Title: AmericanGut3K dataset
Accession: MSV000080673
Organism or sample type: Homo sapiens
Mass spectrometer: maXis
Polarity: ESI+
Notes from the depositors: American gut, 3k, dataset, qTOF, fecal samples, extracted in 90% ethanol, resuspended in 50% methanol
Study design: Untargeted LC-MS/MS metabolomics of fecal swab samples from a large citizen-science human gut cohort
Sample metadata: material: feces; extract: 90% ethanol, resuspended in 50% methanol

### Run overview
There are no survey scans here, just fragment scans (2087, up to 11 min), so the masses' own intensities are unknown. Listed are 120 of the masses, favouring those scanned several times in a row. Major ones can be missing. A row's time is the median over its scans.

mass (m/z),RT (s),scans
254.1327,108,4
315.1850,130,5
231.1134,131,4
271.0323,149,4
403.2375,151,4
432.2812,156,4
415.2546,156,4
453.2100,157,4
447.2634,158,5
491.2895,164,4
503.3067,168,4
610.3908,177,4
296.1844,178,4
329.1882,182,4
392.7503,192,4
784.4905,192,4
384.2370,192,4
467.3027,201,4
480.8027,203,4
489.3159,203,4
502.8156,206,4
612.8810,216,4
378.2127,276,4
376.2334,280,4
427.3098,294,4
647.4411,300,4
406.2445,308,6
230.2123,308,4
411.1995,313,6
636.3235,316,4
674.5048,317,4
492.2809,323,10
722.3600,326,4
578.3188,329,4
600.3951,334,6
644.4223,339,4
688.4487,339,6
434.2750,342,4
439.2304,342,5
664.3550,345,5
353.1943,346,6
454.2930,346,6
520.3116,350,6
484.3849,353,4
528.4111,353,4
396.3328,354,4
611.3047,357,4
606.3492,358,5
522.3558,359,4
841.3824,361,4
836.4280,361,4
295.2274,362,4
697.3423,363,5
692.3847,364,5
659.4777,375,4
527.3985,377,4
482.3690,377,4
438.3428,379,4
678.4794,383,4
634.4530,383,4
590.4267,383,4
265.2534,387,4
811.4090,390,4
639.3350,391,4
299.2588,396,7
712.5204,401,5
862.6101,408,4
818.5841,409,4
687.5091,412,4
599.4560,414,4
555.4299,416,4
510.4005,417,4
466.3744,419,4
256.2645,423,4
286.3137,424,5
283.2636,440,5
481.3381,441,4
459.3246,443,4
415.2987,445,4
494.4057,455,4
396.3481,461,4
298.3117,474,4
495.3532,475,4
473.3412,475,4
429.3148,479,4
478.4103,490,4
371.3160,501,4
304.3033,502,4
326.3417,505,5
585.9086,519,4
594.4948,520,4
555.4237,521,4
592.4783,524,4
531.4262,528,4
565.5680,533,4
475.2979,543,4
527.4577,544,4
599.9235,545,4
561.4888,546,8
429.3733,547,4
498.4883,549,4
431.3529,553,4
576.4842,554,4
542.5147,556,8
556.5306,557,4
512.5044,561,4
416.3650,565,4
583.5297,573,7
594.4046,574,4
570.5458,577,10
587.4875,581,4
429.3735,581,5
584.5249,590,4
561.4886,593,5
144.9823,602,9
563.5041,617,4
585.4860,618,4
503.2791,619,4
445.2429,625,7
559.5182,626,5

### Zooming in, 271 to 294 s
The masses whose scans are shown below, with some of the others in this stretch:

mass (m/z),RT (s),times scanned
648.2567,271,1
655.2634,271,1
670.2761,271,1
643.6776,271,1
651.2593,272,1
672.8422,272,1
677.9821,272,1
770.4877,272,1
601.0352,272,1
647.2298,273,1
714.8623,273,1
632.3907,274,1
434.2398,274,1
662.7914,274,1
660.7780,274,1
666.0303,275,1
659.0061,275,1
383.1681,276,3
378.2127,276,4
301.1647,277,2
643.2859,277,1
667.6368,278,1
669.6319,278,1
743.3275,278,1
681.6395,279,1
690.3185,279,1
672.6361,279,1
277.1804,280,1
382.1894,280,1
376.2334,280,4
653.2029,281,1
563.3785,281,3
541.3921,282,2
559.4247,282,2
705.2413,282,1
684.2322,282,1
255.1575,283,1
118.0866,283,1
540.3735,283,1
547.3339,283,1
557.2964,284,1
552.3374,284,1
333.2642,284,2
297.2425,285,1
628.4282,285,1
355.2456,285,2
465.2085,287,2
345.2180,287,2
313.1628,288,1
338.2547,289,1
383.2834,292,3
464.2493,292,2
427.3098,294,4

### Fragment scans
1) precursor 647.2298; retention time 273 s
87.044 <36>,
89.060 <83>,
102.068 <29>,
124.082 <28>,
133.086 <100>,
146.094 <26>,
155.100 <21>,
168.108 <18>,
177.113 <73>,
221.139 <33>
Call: Ion formula probably C32H39O14+. A better scan would help confirm this.
Ranked candidates for C32H38O14 [M+H]+: Sagittatoside B, COc1ccc(-c2oc3c(CC=C(C)C)c(O)cc(O)c3c(=O)c2OC2OC(C)C(O)C(O)C2OC2OCC(O)C(O)C2O)cc1 0.23; none of these 0.77
Fragment ions: m/z 87.044 C4H7O2+; m/z 89.060 C4H9O2+

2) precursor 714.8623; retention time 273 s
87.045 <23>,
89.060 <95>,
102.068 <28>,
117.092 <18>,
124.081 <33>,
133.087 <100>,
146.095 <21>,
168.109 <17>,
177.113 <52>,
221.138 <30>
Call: By mass alone: 89.060 C4H9O2+, 87.045 C4H7O2+. Often a marker: 89.060 (polyethylene glycol unit); isomers are possible.

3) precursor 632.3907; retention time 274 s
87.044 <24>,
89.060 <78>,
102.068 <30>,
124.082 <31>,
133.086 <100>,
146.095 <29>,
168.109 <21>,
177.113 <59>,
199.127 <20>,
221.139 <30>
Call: By mass alone: 89.060 C4H9O2+, 87.044 C4H7O2+. Often a marker: 89.060 (polyethylene glycol unit); isomers are possible.

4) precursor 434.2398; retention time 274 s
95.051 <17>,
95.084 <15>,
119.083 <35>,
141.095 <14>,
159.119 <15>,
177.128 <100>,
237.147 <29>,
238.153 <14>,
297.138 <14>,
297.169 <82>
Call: Ion formula probably C20H36NO9+. A better scan would help confirm this.
Fragment ions: m/z 95.084 C7H11+; m/z 177.128 C12H17O+; m/z 237.147 C14H21O3+; m/z 297.169 C16H25O5+

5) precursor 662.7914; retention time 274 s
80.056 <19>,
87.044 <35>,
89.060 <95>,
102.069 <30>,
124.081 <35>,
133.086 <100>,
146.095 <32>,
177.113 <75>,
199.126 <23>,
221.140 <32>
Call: By mass alone: 89.060 C4H9O2+, 87.044 C4H7O2+. Often a marker: 89.060 (polyethylene glycol unit); isomers are possible.

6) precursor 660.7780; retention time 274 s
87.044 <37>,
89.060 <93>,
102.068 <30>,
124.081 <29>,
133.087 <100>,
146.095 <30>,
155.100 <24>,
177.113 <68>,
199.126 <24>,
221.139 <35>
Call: By mass alone: 89.060 C4H9O2+, 87.044 C4H7O2+. Often a marker: 89.060 (polyethylene glycol unit); isomers are possible.

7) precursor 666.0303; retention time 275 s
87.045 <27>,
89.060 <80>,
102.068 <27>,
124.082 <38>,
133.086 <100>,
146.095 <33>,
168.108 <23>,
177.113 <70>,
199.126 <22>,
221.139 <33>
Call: By mass alone: 146.095 C10H12N+, 89.060 C4H9O2+, 87.045 C4H7O2+. Often a marker: 89.060 (polyethylene glycol unit); isomers are possible.

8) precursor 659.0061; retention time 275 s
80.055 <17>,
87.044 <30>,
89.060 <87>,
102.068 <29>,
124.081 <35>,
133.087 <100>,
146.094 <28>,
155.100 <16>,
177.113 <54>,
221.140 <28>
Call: By mass alone: 89.060 C4H9O2+, 87.044 C4H7O2+. Often a marker: 89.060 (polyethylene glycol unit); isomers are possible.

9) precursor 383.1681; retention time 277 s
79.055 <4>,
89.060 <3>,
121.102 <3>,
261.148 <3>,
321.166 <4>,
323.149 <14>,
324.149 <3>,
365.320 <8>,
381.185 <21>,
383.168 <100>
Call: Ion formula probably C17H28NaO8+. A better scan would help confirm this.

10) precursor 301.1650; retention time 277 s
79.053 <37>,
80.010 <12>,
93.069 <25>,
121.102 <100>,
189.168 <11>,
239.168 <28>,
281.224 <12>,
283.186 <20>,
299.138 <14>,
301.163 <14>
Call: Ion formula probably C15H25O6+.
Fragment ions: m/z 79.053 C6H7+; m/z 93.069 C7H9+; m/z 121.102 C9H13+; m/z 301.163 C15H25O6+ (precursor)

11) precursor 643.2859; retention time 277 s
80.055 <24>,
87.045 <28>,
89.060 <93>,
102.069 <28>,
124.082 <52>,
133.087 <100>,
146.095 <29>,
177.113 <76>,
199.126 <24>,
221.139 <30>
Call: By mass alone: 89.060 C4H9O2+, 87.045 C4H7O2+. Often a marker: 89.060 (polyethylene glycol unit); isomers are possible.

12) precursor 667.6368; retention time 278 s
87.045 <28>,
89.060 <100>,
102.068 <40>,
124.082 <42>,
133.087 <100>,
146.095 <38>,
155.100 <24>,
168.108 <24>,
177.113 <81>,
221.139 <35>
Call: By mass alone: 89.060 C4H9O2+, 87.045 C4H7O2+. Often a marker: 89.060 (polyethylene glycol unit); isomers are possible.

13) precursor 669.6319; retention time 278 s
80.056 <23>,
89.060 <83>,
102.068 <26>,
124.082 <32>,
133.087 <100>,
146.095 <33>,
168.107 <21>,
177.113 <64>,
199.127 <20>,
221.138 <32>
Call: By mass alone: 89.060 C4H9O2+. Often a marker: 89.060 (polyethylene glycol unit); isomers are possible.

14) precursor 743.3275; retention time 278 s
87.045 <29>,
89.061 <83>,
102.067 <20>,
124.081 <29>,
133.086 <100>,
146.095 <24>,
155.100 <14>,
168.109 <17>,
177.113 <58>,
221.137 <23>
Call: By mass alone: 89.061 C4H9O2+. Often a marker: 89.061 (polyethylene glycol unit); isomers are possible.

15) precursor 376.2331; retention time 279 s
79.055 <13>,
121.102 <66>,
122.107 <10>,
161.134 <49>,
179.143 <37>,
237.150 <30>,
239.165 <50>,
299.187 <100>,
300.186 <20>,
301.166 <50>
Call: The ion is C18H34NO7+.

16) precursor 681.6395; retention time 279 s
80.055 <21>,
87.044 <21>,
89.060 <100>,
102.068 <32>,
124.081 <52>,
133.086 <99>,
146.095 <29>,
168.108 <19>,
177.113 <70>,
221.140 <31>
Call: Ion formula probably C43H85O5+.
Fragment ions: m/z 87.044 C4H7O2+

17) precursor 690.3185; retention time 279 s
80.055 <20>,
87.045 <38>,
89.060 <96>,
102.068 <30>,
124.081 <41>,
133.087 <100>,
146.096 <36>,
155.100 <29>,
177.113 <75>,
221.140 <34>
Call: By mass alone: 146.096 C10H12N+, 89.060 C4H9O2+, 87.045 C4H7O2+. Often a marker: 89.060 (polyethylene glycol unit); isomers are possible.

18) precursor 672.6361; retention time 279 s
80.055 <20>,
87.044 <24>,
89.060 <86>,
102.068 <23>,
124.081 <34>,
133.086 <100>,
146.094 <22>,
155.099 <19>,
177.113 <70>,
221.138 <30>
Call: By mass alone: 89.060 C4H9O2+, 87.044 C4H7O2+. Often a marker: 89.060 (polyethylene glycol unit); isomers are possible.

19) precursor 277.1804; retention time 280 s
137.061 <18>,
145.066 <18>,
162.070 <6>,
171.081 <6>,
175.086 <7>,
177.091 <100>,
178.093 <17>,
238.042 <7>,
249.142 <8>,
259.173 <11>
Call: The ion is C17H25O3+. A better scan would help confirm this.
Fragment ions: m/z 177.091 C11H13O2+

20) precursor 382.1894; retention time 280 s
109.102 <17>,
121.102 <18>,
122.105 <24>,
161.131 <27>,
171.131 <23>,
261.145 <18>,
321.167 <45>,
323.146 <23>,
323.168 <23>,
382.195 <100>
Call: Not annotated.

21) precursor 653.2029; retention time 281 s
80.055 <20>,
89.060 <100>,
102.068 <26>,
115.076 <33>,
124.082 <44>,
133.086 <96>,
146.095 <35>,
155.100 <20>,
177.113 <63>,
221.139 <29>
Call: By mass alone: 89.060 C4H9O2+. Often a marker: 89.060 (polyethylene glycol unit); isomers are possible.

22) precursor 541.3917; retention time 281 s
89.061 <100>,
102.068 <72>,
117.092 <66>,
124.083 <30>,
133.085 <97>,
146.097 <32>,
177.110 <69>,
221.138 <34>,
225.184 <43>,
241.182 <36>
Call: The ion is C27H57O10+. A better scan would help confirm this.

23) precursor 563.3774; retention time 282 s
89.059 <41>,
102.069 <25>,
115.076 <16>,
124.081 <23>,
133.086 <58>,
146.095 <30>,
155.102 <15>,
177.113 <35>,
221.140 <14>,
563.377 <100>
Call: Ion formula probably C27H56NaO10+. This ion alone may not settle the call.

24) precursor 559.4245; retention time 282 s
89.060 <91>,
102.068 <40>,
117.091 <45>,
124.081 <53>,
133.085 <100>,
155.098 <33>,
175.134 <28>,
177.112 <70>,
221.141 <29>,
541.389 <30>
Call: By mass alone: 89.060 C4H9O2+. Often a marker: 89.060 (polyethylene glycol unit); isomers are possible.

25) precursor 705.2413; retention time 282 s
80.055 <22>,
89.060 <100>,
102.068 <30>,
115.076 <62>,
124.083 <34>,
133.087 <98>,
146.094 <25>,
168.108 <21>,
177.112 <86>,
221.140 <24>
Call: By mass alone: 115.076 C6H11O2+, 89.060 C4H9O2+. Often a marker: 89.060 (polyethylene glycol unit); isomers are possible.

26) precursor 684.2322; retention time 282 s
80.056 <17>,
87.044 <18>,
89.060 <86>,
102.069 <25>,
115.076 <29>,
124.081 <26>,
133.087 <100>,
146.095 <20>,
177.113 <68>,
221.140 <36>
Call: By mass alone: 115.076 C6H11O2+, 89.060 C4H9O2+, 87.044 C4H7O2+. Often a marker: 89.060 (polyethylene glycol unit); isomers are possible.

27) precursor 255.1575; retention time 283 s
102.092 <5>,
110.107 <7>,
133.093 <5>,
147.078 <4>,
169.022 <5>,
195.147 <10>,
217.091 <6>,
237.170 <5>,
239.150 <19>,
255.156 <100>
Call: Ion formula probably C12H24NaO4+. A better scan would help confirm this.

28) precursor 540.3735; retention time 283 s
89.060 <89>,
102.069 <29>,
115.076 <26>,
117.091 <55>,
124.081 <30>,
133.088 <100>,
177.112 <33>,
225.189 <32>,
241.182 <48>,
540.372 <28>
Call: Ion formula probably C26H54NO10+.
Ranked candidates for C26H50O10 [M+NH4]+: bis[2-[2-(2-butoxyethoxy)ethoxy]ethyl] hexanedioate, CCCCOCCOCCOCCOC(=O)CCCCC(=O)OCCOCCOCCOCCCC 0.12; none of these 0.88
Fragment ions: m/z 89.060 C4H9O2+; m/z 117.091 C6H13O2+; m/z 241.182 C17H23N+•; m/z 540.372 C26H54NO10+ (precursor)

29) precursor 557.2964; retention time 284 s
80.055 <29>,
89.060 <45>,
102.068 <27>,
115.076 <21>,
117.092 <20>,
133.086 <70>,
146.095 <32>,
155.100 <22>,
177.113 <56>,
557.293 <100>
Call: By mass alone: 146.095 C10H12N+, 115.076 C6H11O2+, 89.060 C4H9O2+. Often a marker: 89.060 (polyethylene glycol unit); isomers are possible.

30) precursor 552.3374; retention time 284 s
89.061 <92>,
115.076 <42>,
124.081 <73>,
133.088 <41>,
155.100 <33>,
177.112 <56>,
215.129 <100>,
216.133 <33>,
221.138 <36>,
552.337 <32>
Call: By mass alone: 115.076 C6H11O2+.

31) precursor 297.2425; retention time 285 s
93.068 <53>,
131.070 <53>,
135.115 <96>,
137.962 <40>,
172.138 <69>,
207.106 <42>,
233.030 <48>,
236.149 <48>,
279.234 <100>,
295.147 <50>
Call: The ion is C18H33O3+. A better scan would help confirm this. Some main peaks are unassigned, so the spectrum may be mixed.

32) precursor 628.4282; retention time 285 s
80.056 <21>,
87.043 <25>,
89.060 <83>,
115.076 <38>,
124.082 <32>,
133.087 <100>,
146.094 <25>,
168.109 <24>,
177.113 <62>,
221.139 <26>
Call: By mass alone: 115.076 C6H11O2+, 89.060 C4H9O2+, 87.043 C4H7O2+. Often a marker: 89.060 (polyethylene glycol unit); isomers are possible.

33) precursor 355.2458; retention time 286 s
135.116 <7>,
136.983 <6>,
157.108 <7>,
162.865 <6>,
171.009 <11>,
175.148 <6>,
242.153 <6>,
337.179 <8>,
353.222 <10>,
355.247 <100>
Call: Ion formula probably C18H36NaO5+. This ion alone may not settle the call.

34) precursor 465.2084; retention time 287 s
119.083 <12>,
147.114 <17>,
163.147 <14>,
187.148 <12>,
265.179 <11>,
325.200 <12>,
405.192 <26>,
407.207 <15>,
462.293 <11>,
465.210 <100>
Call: Ion formula probably C22H34NaO9+. A better scan would help confirm this.

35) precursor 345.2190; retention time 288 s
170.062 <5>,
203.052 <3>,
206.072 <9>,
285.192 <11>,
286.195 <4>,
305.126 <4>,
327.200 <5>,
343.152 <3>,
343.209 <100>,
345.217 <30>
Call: Ion formula probably C20H29N2O3+. A better scan would help confirm this. Some main peaks are unassigned, so the spectrum may be mixed.

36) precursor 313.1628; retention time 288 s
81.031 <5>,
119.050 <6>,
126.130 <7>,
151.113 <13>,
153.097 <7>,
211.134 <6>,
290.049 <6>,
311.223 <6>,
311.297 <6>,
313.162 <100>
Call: Ion formula probably C14H26NaO6+. A better scan would help confirm this.

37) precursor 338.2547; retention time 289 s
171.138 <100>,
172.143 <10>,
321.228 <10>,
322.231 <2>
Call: [M+NH4]+ of C16H32O6, probably 2-[2-[2-(2-hydroxyethoxy)ethoxy]ethoxy]ethyl octanoate, CCCCCCCC(=O)OCCOCCOCCOCCO.
Ranked candidates for C16H32O6 [M+NH4]+: 2-[2-[2-(2-hydroxyethoxy)ethoxy]ethoxy]ethyl octanoate, CCCCCCCC(=O)OCCOCCOCCOCCO 0.70; CCCCC(CC)C(=O)OCCOCCOCCOCCO 0.04; none of these 0.26
Fragment ions: m/z 171.138 C10H19O2+ from *CCOC(=O)CCCCCCC; m/z 321.228 C16H33O6+ (NH3 lost)

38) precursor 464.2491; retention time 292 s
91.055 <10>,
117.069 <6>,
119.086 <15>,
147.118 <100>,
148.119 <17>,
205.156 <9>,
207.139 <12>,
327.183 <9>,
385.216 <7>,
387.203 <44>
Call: Ion formula probably C21H38NO10+.

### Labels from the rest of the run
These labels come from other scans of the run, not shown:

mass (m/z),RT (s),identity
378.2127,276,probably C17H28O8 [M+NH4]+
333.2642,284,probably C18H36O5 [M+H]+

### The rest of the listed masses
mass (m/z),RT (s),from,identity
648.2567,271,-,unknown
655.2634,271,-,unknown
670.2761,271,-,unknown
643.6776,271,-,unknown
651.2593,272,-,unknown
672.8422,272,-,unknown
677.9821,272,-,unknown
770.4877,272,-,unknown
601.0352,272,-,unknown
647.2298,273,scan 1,tentatively C32H39O14+
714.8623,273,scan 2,unknown
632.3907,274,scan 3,unknown
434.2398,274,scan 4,tentatively C20H36NO9+
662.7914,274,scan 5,unknown
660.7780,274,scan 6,unknown
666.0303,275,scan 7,unknown
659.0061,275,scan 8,unknown
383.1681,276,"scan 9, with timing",probably [M+Na]+ of the molecule that gives 378.2127 (C17H28O8)
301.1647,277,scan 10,tentatively C15H25O6+
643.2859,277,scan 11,unknown
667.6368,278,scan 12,unknown
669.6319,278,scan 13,unknown
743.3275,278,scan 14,unknown
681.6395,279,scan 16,tentatively C43H85O5+
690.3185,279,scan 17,unknown
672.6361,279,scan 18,unknown
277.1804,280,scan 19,probably C17H25O3+
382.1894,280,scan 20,unknown
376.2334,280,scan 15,probably C18H34NO7+
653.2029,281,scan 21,unknown
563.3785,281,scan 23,tentatively C27H56NaO10+
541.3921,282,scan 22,probably C27H57O10+
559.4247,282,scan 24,unknown
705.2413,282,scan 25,unknown
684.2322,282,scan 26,unknown
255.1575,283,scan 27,tentatively C12H24NaO4+
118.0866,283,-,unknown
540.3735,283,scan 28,tentatively C26H54NO10+
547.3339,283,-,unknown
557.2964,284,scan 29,unknown
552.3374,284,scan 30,unknown
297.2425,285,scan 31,probably C18H33O3+ (the spectrum may be mixed)
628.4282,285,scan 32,unknown
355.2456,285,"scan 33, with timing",probably [M+Na]+ of the molecule that gives 333.2642 (C18H36O5)
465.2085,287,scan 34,tentatively C22H34NaO9+
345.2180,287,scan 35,tentatively C20H29N2O3+ (the spectrum may be mixed)
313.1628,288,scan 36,tentatively C14H26NaO6+
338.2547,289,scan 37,"likely 2-[2-[2-(2-hydroxyethoxy)ethoxy]ethoxy]ethyl octanoate, C16H32O6 [M+NH4]+, usually a lab contaminant"
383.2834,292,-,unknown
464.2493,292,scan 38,tentatively C21H38NO10+
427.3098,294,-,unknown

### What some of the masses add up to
- At 276 s, 2 masses probably come from one molecule, C17H28O8: 378.2127 [M+NH4]+ and 383.1681 [M+Na]+.
- At 284 s, 2 masses probably come from one molecule, C18H36O5: 333.2642 [M+H]+ and 355.2456 [M+Na]+.